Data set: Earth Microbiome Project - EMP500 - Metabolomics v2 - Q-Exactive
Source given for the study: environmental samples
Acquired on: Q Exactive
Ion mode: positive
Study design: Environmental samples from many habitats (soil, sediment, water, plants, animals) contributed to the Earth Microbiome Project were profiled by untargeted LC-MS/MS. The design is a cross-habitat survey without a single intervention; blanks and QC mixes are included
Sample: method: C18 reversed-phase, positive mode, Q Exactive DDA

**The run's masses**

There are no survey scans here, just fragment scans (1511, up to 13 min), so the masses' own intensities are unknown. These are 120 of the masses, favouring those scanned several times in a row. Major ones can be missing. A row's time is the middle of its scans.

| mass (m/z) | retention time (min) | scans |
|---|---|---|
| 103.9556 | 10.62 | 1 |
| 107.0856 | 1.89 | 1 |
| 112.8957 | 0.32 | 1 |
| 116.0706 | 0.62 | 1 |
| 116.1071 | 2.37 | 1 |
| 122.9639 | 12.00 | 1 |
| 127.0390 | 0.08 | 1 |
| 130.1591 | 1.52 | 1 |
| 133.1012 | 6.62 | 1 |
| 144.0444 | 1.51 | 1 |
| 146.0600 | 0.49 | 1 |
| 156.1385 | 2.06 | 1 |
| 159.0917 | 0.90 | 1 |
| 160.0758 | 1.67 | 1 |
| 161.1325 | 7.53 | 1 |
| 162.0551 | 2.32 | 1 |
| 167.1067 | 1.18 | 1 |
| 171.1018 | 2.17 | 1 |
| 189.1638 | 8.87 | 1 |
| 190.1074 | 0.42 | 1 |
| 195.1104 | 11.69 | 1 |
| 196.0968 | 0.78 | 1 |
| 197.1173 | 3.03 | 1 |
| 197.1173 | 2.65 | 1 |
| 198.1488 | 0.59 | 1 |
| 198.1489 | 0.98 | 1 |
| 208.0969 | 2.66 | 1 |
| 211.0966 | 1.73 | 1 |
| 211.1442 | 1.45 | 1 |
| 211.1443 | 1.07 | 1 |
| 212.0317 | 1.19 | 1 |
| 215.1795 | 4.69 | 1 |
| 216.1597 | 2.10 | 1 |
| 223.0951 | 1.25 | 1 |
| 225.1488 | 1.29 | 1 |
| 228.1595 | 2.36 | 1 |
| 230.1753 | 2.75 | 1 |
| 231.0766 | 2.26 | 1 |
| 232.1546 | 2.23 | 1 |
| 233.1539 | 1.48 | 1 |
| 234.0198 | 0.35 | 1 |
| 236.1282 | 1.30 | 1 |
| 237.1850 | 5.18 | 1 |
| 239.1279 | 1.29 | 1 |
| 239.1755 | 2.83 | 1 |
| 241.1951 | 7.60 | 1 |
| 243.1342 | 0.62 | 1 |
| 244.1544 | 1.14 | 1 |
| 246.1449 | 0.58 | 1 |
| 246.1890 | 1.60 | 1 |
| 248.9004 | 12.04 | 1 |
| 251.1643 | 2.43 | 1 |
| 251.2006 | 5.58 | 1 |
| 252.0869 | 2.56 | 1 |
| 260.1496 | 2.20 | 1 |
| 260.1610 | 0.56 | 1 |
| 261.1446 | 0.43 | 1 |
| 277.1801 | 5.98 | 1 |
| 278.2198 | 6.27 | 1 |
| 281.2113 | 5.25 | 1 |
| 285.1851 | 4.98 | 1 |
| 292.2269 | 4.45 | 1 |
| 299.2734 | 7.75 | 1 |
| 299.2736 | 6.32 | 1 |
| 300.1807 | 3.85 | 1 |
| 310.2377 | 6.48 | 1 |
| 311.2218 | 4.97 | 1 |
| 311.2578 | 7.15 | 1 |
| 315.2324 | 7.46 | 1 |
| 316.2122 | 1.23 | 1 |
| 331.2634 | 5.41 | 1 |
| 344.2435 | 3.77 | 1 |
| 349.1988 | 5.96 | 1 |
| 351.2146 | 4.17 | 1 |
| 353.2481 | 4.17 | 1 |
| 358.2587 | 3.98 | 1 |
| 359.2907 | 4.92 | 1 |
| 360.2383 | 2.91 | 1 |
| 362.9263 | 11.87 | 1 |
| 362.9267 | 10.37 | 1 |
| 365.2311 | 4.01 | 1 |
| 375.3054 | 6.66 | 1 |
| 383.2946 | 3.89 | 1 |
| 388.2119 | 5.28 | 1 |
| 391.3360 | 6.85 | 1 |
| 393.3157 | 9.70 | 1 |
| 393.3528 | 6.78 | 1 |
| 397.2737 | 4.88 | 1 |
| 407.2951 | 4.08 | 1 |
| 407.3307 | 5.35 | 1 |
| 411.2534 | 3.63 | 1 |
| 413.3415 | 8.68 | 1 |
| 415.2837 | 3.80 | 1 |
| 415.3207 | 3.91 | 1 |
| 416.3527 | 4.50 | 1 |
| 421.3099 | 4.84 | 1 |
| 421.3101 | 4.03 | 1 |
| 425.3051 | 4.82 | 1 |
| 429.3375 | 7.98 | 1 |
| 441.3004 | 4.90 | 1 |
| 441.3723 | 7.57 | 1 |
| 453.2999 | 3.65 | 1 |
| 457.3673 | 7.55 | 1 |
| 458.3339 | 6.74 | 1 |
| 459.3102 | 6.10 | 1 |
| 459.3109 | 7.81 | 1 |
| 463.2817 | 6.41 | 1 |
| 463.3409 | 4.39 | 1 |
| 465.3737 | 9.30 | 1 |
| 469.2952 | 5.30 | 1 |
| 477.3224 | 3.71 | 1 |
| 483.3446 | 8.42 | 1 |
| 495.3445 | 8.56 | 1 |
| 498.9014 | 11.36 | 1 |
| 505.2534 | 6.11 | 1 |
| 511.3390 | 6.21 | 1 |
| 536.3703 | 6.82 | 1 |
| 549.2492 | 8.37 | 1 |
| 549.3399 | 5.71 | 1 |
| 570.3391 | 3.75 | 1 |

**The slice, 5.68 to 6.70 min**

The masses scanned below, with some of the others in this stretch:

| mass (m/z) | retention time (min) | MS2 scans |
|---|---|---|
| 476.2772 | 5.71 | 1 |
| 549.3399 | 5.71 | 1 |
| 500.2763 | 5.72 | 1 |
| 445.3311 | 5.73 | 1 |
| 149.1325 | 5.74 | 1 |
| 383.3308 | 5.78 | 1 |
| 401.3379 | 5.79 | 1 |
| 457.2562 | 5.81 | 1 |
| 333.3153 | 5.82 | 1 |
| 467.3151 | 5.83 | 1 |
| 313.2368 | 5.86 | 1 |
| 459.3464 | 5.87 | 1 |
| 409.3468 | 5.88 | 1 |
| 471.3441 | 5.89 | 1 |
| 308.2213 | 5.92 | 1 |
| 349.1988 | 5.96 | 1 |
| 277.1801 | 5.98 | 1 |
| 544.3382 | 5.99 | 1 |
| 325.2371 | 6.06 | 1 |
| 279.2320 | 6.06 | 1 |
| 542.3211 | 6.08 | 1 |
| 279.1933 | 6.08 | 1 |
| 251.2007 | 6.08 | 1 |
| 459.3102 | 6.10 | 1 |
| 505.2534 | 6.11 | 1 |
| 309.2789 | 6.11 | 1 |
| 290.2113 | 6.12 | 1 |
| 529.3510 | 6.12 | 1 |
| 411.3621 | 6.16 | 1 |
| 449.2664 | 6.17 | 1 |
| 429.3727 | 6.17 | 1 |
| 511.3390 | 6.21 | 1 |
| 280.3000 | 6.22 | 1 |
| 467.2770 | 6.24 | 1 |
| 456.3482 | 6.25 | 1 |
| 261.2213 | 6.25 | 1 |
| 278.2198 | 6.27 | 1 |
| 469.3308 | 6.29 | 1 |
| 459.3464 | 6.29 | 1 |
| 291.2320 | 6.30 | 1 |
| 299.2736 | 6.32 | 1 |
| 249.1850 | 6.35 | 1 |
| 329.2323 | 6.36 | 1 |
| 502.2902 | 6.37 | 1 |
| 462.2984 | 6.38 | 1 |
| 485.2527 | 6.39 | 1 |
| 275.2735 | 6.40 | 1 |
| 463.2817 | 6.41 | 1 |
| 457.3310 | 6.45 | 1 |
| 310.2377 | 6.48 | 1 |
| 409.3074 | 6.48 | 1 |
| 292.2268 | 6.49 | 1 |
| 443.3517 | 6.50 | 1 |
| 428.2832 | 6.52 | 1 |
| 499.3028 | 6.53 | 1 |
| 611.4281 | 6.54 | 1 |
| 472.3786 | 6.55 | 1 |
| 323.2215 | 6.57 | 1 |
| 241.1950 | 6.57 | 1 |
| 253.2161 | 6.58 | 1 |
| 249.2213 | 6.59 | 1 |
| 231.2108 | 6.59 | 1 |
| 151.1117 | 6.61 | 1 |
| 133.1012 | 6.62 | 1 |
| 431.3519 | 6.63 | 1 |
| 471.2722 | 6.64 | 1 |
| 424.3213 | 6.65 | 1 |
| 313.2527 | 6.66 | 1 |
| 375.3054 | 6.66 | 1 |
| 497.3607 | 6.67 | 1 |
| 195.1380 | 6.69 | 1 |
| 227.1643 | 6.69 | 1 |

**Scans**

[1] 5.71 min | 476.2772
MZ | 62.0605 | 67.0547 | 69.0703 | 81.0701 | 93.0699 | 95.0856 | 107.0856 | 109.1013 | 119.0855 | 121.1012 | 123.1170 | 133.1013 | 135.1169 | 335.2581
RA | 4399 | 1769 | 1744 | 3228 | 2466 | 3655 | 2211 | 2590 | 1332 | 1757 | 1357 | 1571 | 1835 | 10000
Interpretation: LPE 18:3, C23H42NO7P, [M+H]+; lysophosphatidylethanolamine by its class-specific fragments.
Peaks:
62.0605 C2H8NO+
67.0547 C5H7+
69.0703 C5H9+
81.0701 C6H9+
93.0699 C7H9+
95.0856 C7H11+
107.0856 C8H11+
109.1013 C8H13+
119.0855 C9H11+
335.2581 C21H35O3+ loss of C2H8NO4P

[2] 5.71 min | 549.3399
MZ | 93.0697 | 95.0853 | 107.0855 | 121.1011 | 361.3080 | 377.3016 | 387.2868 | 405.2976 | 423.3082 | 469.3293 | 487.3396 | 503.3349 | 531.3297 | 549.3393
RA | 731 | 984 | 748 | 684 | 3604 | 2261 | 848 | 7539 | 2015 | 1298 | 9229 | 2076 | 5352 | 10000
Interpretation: Likely formula C29H50O8 ([M+Na]+, ion C29H50NaO8+).
Peaks:
93.0697 C7H9+
95.0853 C7H11+
107.0855 C8H11+
361.3080 C22H42NaO2+ loss of C7H8O6
377.3016 C22H42NaO3+ loss of C7H8O5
387.2868 C23H40NaO3+ loss of C6H10O5
405.2976 C23H42NaO4+ loss of C6H8O4
423.3082 C23H44NaO5+ loss of C6H6O3
469.3293 C28H46NaO4+ loss of CH4O4
487.3396 C28H48NaO5+ loss of CH2O3
503.3349 C28H48NaO6+ loss of CH2O2
531.3297 C29H48NaO7+ loss of H2O
549.3393 precursor

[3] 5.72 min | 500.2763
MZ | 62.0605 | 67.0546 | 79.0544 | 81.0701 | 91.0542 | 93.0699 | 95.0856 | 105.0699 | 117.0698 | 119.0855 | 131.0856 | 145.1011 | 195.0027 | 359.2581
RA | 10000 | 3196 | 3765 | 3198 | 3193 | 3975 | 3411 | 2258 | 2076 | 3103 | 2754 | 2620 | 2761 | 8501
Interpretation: LPE 20:5, C25H42NO7P, [M+H]+; lysophosphatidylethanolamine by its class-specific fragments.
Peaks:
62.0605 C2H8NO+
67.0546 C5H7+
79.0544 C6H7+
81.0701 C6H9+
91.0542 C7H7+
93.0699 C7H9+
95.0856 C7H11+
105.0699 C8H9+
117.0698 C9H9+
119.0855 C9H11+
359.2581 C23H35O3+ loss of C2H8NO4P

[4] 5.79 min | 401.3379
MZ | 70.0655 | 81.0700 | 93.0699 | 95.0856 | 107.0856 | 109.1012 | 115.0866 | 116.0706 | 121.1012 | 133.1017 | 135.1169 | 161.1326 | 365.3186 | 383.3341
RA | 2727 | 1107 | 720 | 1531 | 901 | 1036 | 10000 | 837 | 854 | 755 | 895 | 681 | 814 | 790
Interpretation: Ion formula probably C22H45N2O4+.
Peaks:
70.0655 C4H8N+
81.0700 C6H9+
93.0699 C7H9+
95.0856 C7H11+
107.0856 C8H11+
109.1012 C8H13+
115.0866 C5H11N2O+
116.0706 C5H10NO2+
Structure candidates for C22H44N2O4 [M+H]+, most likely first:
CCCCCCCCCCCCCCC(O)CC(=O)NC(CCCN)C(=O)O (48%)
something else (52%)

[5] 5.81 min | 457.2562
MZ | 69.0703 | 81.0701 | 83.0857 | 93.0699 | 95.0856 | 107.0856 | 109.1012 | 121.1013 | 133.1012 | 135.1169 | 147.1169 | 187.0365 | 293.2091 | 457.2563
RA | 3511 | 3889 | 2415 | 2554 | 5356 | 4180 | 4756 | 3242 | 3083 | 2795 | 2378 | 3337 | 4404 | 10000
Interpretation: Likely formula C25H38O6 ([M+Na]+, ion C25H38NaO6+).
Peaks:
69.0703 C5H9+
81.0701 C6H9+
83.0857 C6H11+
93.0699 C7H9+
95.0856 C7H11+
107.0856 C8H11+
109.1012 C8H13+
187.0365 C9H8NaO3+
293.2091 C16H30NaO3+ loss of C9H8O3
457.2563 precursor

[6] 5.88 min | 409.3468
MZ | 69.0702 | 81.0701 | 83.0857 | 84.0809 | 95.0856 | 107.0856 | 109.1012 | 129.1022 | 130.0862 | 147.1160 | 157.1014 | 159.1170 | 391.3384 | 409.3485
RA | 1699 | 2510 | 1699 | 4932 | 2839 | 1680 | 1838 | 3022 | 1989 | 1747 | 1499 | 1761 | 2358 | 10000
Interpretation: Low-mass fragments fit 157.1014 C12H13+, 130.0862 C6H12NO2+, 129.1022 C6H13N2O+, 109.1012 C8H13+, 107.0856 C8H11+, 95.0856 C7H11+, 84.0809 C5H10N+, 83.0857 C6H11+, 81.0701 C6H9+, 69.0702 C5H9+.

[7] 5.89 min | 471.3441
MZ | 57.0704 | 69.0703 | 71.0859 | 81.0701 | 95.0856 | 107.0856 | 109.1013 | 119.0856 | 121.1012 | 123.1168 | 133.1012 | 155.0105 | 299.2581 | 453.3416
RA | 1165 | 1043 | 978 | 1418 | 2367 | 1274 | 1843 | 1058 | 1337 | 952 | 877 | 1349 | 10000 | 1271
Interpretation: Ion formula probably C28H48NaO4+. Another ion of the same compound would help confirm this.
Peaks:
57.0704 C4H9+
69.0703 C5H9+
71.0859 C5H11+
81.0701 C6H9+
95.0856 C7H11+
107.0856 C8H11+
109.1013 C8H13+
119.0856 C9H11+
299.2581 C18H35O3+ loss of C10H13NaO

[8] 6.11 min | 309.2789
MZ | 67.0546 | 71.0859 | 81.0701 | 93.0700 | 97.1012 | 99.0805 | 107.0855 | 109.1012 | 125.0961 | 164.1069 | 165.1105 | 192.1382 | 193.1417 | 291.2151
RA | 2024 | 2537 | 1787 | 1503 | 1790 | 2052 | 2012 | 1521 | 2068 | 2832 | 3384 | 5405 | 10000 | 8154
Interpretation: Likely formula C20H36O2 ([M+H]+, ion C20H37O2+). Some main peaks are unassigned, so the spectrum may be mixed.

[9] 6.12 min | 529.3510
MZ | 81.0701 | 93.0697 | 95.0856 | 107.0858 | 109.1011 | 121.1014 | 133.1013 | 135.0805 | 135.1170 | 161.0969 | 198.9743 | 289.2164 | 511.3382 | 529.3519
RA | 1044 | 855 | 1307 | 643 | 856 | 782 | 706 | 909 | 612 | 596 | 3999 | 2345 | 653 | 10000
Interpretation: Ion formula probably C32H49O6+. This scan alone may not settle the call.
Peaks:
81.0701 C6H9+
93.0697 C7H9+
95.0856 C7H11+
107.0858 C8H11+
109.1011 C8H13+
135.0805 C9H11O+
161.0969 C11H13O+
289.2164 C19H29O2+
529.3519 precursor

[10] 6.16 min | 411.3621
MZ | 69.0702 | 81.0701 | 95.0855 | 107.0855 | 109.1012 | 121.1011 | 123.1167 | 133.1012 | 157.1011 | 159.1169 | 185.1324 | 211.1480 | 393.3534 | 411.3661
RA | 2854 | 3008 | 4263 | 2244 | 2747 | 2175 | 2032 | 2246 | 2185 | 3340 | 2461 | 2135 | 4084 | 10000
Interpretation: Low-mass fragments fit 157.1011 C12H13+, 109.1012 C8H13+, 107.0855 C8H11+, 95.0855 C7H11+, 81.0701 C6H9+, 69.0702 C5H9+.

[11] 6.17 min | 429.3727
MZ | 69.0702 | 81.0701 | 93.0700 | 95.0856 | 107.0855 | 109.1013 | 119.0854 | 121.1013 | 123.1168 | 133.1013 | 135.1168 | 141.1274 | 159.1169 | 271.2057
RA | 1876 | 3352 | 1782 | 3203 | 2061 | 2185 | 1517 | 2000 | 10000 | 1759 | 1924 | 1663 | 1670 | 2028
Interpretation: Tentatively CCC(CCC(C)C1CCC2C3C(=O)C=C4CC(O)CCC4(C)C3CCC12C)C(C)C or a related isomer (C29H48O2, [M+H]+).
Peaks:
69.0702 C5H9+
81.0701 C6H9+
93.0700 C7H9+
95.0856 C7H11+
107.0855 C8H11+
109.1013 C8H13+
119.0854 C9H11+
141.1274 C9H17O+
271.2057 C19H27O+ loss of C10H22O
Structure candidates for C29H48O2 [M+H]+, most likely first:
CCC(CCC(C)C1CCC2C3C(=O)C=C4CC(O)CCC4(C)C3CCC12C)C(C)C (27%)
Stigmastane-3,6-dione, CCC(CCC(C)C1CCC2C3CC(=O)C4CC(=O)CCC4(C)C3CCC12C)C(C)C (8%)
CCC(CCC(C)C1CCC2C3C(C=O)=C4CC(O)CCC4(C)C3CCC12C)C(C)C (4%)
CCC(CCC(C)C1CCC2C3C(=O)C(=O)C4CCCCC4(C)C3CCC12C)C(C)C (3%)
something else (58%)

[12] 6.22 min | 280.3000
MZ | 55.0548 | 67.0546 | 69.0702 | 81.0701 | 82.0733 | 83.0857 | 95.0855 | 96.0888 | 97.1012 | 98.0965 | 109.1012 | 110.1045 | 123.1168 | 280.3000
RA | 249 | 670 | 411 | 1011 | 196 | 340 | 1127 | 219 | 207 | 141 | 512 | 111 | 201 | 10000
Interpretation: Likely formula C19H37N ([M+H]+, ion C19H38N+).
Peaks:
55.0548 C4H7+
67.0546 C5H7+
69.0702 C5H9+
81.0701 C6H9+ loss of C13H29N
83.0857 C6H11+ loss of C13H27N
95.0855 C7H11+ loss of C12H27N
97.1012 C7H13+ loss of C12H25N
98.0965 C6H12N+ loss of C13H26
109.1012 C8H13+ loss of C11H25N
280.3000 precursor

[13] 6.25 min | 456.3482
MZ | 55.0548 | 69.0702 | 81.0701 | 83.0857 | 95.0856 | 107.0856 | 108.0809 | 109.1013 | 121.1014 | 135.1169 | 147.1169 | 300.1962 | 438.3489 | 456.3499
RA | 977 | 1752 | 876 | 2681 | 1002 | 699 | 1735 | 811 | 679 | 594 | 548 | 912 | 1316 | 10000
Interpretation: Ion formula probably C29H46NO3+. Another ion of the same compound would help confirm this.
Peaks:
55.0548 C4H7+
69.0702 C5H9+
81.0701 C6H9+
83.0857 C6H11+
95.0856 C7H11+
107.0856 C8H11+
108.0809 C7H10N+
109.1013 C8H13+
300.1962 C19H26NO2+ loss of C10H20O
456.3499 precursor

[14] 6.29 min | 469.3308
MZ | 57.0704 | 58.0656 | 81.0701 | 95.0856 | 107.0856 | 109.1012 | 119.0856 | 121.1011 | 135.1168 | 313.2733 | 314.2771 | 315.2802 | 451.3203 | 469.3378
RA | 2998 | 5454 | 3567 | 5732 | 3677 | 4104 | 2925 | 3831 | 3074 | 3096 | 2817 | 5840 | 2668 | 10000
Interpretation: Ranked ion formulas (unconfirmed): C22H49N2O6S+ 0.79. Top candidate: [M+H]+ of C22H48N2O6S. If C22H49N2O6S+: assigned ions: 451.3203 C22H47N2O5S+, 315.2802 C21H35N2+, 313.2733 C19H37O3+, 119.0856 C9H11+, 109.1012 C8H13+, 107.0856 C8H11+, 95.0856 C7H11+, 81.0701 C6H9+, 58.0656 C3H8N+, 57.0704 C4H9+. Neutral losses: H2O to 451.3203.

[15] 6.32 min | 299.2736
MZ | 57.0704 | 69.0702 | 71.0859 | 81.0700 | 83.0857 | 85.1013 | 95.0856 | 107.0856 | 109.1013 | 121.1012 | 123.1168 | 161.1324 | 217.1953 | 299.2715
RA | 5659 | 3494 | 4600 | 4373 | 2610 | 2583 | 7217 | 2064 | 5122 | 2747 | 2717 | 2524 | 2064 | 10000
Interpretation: Ranked ion formulas (unconfirmed): C22H35+ 0.90. If C22H35+: fragments: 217.1953 C16H25+, 109.1013 C8H13+, 107.0856 C8H11+, 95.0856 C7H11+, 85.1013 C6H13+, 83.0857 C6H11+, 81.0700 C6H9+, 71.0859 C5H11+, 69.0702 C5H9+, 57.0704 C4H9+.

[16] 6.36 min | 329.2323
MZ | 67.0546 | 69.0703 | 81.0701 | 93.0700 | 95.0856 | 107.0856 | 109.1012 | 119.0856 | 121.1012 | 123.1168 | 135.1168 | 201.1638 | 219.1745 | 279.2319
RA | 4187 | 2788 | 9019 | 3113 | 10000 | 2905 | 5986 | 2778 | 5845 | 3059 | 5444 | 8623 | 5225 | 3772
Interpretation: Likely formula C18H32O5 ([M+H]+, ion C18H33O5+).
Peaks:
67.0546 C5H7+
69.0703 C5H9+
81.0701 C6H9+
93.0700 C7H9+
95.0856 C7H11+
107.0856 C8H11+
109.1012 C8H13+
119.0856 C9H11+
201.1638 C15H21+
219.1745 C15H23O+

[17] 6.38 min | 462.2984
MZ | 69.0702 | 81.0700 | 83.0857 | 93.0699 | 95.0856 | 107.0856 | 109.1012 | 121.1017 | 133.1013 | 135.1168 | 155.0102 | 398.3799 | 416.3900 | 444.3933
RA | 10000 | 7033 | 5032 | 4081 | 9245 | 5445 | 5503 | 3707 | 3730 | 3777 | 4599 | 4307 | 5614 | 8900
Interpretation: A weak lead: LPE 18:1, C23H46NO7P, [M+H-H2O]+. Another ion of the same compound would help confirm this.
Peaks:
69.0702 C5H9+
81.0700 C6H9+
83.0857 C6H11+
93.0699 C7H9+
95.0856 C7H11+
107.0856 C8H11+
109.1012 C8H13+
155.0102 C3H8O5P+

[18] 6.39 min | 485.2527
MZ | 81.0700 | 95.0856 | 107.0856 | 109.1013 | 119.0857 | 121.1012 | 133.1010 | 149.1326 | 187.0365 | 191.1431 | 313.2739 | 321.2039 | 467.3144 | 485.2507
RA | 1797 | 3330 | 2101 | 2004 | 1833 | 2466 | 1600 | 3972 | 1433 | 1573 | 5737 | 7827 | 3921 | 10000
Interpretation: Likely formula C26H38O7 ([M+Na]+, ion C26H38NaO7+).
Peaks:
81.0700 C6H9+
95.0856 C7H11+
107.0856 C8H11+
109.1013 C8H13+
119.0857 C9H11+
187.0365 C9H8NaO3+
191.1431 C13H19O+
321.2039 C17H30NaO4+ loss of C9H8O3
485.2507 precursor

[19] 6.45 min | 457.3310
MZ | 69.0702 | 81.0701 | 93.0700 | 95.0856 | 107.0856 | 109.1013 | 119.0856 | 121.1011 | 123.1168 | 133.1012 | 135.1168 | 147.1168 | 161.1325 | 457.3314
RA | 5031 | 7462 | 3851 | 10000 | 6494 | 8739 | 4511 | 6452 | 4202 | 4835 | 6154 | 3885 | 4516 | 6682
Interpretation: Ranked ion formulas (unconfirmed): C29H45O4+ 0.88. If C29H45O4+: fragments: 119.0856 C9H11+, 109.1013 C8H13+, 107.0856 C8H11+, 95.0856 C7H11+, 93.0700 C7H9+, 81.0701 C6H9+, 69.0702 C5H9+.

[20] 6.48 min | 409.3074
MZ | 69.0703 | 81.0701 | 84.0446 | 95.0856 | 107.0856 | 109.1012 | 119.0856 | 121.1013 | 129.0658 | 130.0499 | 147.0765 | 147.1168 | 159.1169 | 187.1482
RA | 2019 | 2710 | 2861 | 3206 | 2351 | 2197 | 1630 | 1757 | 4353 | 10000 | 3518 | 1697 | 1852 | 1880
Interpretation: Likely formula C23H40N2O4 ([M+H]+, ion C23H41N2O4+). This scan alone may not settle the call.
Peaks:
69.0703 C5H9+
81.0701 C6H9+
84.0446 C4H6NO+
95.0856 C7H11+
107.0856 C8H11+
109.1012 C8H13+
119.0856 C9H11+
129.0658 C5H9N2O2+
130.0499 C5H8NO3+
147.0765 C5H11N2O3+
187.1482 C14H19+

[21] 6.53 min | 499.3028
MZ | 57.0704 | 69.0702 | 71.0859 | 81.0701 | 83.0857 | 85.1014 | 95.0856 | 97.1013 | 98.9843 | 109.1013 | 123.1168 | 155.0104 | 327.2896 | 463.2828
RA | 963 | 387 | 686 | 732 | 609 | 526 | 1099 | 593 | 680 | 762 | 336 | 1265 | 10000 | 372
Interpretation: A weak lead: LPG 17:0, C23H47O9P, [M+H]+.
Peaks:
57.0704 C4H9+
71.0859 C5H11+
81.0701 C6H9+
83.0857 C6H11+
85.1014 C6H13+
95.0856 C7H11+
97.1013 C7H13+
98.9843 H4O4P+
109.1013 C8H13+
155.0104 C3H8O5P+
327.2896 C20H39O3+ loss of C3H9O6P

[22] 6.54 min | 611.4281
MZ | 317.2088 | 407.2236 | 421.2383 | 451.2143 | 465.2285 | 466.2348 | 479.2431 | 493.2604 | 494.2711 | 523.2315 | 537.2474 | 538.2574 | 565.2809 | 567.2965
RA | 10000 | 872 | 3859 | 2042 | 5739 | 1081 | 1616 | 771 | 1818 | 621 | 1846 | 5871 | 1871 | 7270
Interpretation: Ion formula probably C36H60NaO6+. Another ion of the same compound would help confirm this.

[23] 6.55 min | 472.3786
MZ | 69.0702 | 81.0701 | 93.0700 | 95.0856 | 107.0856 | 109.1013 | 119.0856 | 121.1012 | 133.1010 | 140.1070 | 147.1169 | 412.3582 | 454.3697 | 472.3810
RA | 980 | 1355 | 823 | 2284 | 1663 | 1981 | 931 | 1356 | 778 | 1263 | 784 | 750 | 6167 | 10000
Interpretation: Composition C30H50NO3+; not identified further.
Peaks:
69.0702 C5H9+
81.0701 C6H9+
93.0700 C7H9+
95.0856 C7H11+
107.0856 C8H11+
109.1013 C8H13+
119.0856 C9H11+
140.1070 C8H14NO+
412.3582 C28H46NO+ loss of C2H4O2
472.3810 precursor

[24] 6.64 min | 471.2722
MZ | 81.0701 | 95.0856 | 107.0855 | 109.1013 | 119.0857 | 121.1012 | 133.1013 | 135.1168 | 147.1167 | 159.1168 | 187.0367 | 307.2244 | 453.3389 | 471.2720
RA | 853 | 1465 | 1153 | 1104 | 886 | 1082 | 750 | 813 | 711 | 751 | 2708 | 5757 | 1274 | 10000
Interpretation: Ion formula probably C26H40NaO6+.
Peaks:
81.0701 C6H9+
95.0856 C7H11+
107.0855 C8H11+
109.1013 C8H13+
119.0857 C9H11+
187.0367 C9H8NaO3+
307.2244 C17H32NaO3+ loss of C9H8O3
471.2720 precursor

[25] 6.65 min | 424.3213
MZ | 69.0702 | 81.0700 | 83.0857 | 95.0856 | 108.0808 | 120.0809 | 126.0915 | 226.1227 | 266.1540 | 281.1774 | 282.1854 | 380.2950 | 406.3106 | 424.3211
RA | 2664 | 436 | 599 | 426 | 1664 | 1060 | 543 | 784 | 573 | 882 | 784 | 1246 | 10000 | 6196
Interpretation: Composition C28H42NO2+; not identified further.
Peaks:
69.0702 C5H9+
81.0700 C6H9+
83.0857 C6H11+
95.0856 C7H11+
108.0808 C7H10N+
120.0809 C8H10N+
126.0915 C7H12NO+
226.1227 C15H16NO+ loss of C13H26O
266.1540 C18H20NO+ loss of C10H22O
282.1854 C19H24NO+ loss of C9H18O
380.2950 C26H38NO+ loss of C2H4O
406.3106 C28H40NO+ loss of H2O
424.3211 precursor

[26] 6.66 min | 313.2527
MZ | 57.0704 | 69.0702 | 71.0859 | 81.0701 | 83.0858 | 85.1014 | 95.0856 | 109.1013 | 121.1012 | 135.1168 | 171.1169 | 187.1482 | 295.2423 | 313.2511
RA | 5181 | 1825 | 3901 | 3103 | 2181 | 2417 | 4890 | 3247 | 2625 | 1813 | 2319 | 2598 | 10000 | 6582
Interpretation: Composition C22H33O+; not identified further.
Peaks:
57.0704 C4H9+
69.0702 C5H9+
71.0859 C5H11+
81.0701 C6H9+
83.0858 C6H11+
85.1014 C6H13+
95.0856 C7H11+
109.1013 C8H13+
171.1169 C13H15+ loss of C9H18O
187.1482 C14H19+ loss of C8H14O
295.2423 C22H31+ loss of H2O
313.2511 precursor

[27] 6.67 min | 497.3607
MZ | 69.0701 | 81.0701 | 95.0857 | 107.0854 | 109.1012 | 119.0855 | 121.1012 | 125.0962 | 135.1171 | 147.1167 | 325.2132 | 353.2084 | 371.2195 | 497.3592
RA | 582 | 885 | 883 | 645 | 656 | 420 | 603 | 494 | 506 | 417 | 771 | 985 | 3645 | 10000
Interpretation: Likely formula C30H50O4 ([M+Na]+, ion C30H50NaO4+).
Peaks:
69.0701 C5H9+
81.0701 C6H9+
95.0857 C7H11+
107.0854 C8H11+
109.1012 C8H13+
119.0855 C9H11+
125.0962 C8H13O+
325.2132 C20H30NaO2+ loss of C10H20O2
353.2084 C21H30NaO3+ loss of C9H20O
371.2195 C21H32NaO4+ loss of C9H18
497.3592 precursor

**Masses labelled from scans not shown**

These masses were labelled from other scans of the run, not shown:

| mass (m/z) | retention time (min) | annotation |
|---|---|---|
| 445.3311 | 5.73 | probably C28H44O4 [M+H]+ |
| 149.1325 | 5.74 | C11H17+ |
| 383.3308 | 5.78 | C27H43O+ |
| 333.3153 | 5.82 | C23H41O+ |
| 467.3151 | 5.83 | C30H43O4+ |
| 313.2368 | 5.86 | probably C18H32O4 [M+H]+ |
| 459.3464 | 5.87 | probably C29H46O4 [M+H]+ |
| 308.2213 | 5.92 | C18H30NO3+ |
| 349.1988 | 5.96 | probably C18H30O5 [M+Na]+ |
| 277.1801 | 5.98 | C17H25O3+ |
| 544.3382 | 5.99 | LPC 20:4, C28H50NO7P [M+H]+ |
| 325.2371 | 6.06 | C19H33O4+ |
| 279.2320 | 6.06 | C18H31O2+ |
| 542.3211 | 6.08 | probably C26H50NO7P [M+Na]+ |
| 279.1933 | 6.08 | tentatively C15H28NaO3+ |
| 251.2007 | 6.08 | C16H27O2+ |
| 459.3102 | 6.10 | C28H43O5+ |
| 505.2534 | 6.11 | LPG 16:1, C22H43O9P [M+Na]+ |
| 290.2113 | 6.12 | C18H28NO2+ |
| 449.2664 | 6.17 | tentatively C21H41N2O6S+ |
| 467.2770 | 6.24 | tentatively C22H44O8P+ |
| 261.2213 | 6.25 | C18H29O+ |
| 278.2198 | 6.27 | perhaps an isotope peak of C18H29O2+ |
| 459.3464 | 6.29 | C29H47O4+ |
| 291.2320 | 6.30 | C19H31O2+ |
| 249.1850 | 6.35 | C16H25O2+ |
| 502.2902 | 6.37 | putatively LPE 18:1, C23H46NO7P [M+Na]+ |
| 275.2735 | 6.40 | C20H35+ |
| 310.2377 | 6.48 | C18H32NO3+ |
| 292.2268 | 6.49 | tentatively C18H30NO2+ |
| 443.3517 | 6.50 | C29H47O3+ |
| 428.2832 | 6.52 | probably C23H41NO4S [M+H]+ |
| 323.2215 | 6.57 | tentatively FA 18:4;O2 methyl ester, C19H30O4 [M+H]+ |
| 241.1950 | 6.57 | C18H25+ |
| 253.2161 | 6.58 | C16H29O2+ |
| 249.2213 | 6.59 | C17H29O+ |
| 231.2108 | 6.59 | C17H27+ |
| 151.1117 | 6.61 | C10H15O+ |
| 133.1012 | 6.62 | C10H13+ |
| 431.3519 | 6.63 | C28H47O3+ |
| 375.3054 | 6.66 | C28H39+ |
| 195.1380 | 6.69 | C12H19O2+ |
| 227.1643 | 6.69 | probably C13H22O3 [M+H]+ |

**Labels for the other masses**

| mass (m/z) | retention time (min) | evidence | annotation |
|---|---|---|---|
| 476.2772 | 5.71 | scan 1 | LPE 18:3, C23H42NO7P [M+H]+ |
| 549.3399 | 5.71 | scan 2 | probably C29H50O8 [M+Na]+ |
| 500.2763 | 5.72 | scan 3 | LPE 20:5, C25H42NO7P [M+H]+ |
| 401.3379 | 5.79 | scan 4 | tentatively C22H45N2O4+ |
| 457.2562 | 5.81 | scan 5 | probably C25H38O6 [M+Na]+ |
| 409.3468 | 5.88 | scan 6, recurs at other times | unknown (perhaps background, or a peak's tail) |
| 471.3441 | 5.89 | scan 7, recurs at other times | tentatively C28H48NaO4+ (perhaps background, or a peak's tail) |
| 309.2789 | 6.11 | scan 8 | probably C20H36O2 [M+H]+ (the spectrum may be mixed) |
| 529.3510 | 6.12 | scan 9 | tentatively C32H49O6+ |
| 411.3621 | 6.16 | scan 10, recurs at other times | unknown (perhaps background, or a peak's tail) |
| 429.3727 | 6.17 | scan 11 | tentatively CCC(CCC(C)C1CCC2C3C(=O)C=C4CC(O)CCC4(C)C3CCC12C)C(C)C or an isomer, C29H48O2 [M+H]+ |
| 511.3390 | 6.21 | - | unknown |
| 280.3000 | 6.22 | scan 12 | probably C19H37N [M+H]+ |
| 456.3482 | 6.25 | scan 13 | tentatively C29H46NO3+ |
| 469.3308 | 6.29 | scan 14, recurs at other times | unknown (perhaps background, or a peak's tail) |
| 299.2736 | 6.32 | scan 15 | unknown |
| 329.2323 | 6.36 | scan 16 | probably C18H32O5 [M+H]+ |
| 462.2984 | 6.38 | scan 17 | tentatively LPE 18:1, C23H46NO7P [M+H-H2O]+ |
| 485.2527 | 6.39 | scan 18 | probably C26H38O7 [M+Na]+ |
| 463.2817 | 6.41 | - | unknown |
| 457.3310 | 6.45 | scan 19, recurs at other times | unknown (perhaps background, or a peak's tail) |
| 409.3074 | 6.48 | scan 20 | probably C23H40N2O4 [M+H]+ |
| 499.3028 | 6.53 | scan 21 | tentatively LPG 17:0, C23H47O9P [M+H]+ |
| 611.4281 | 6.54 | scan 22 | tentatively C36H60NaO6+ |
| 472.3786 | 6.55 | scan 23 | C30H50NO3+ |
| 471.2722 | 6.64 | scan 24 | tentatively C26H40NaO6+ |
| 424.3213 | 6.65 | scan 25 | C28H42NO2+ |
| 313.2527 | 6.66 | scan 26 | C22H33O+ |
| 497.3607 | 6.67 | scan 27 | probably C30H50O4 [M+Na]+ |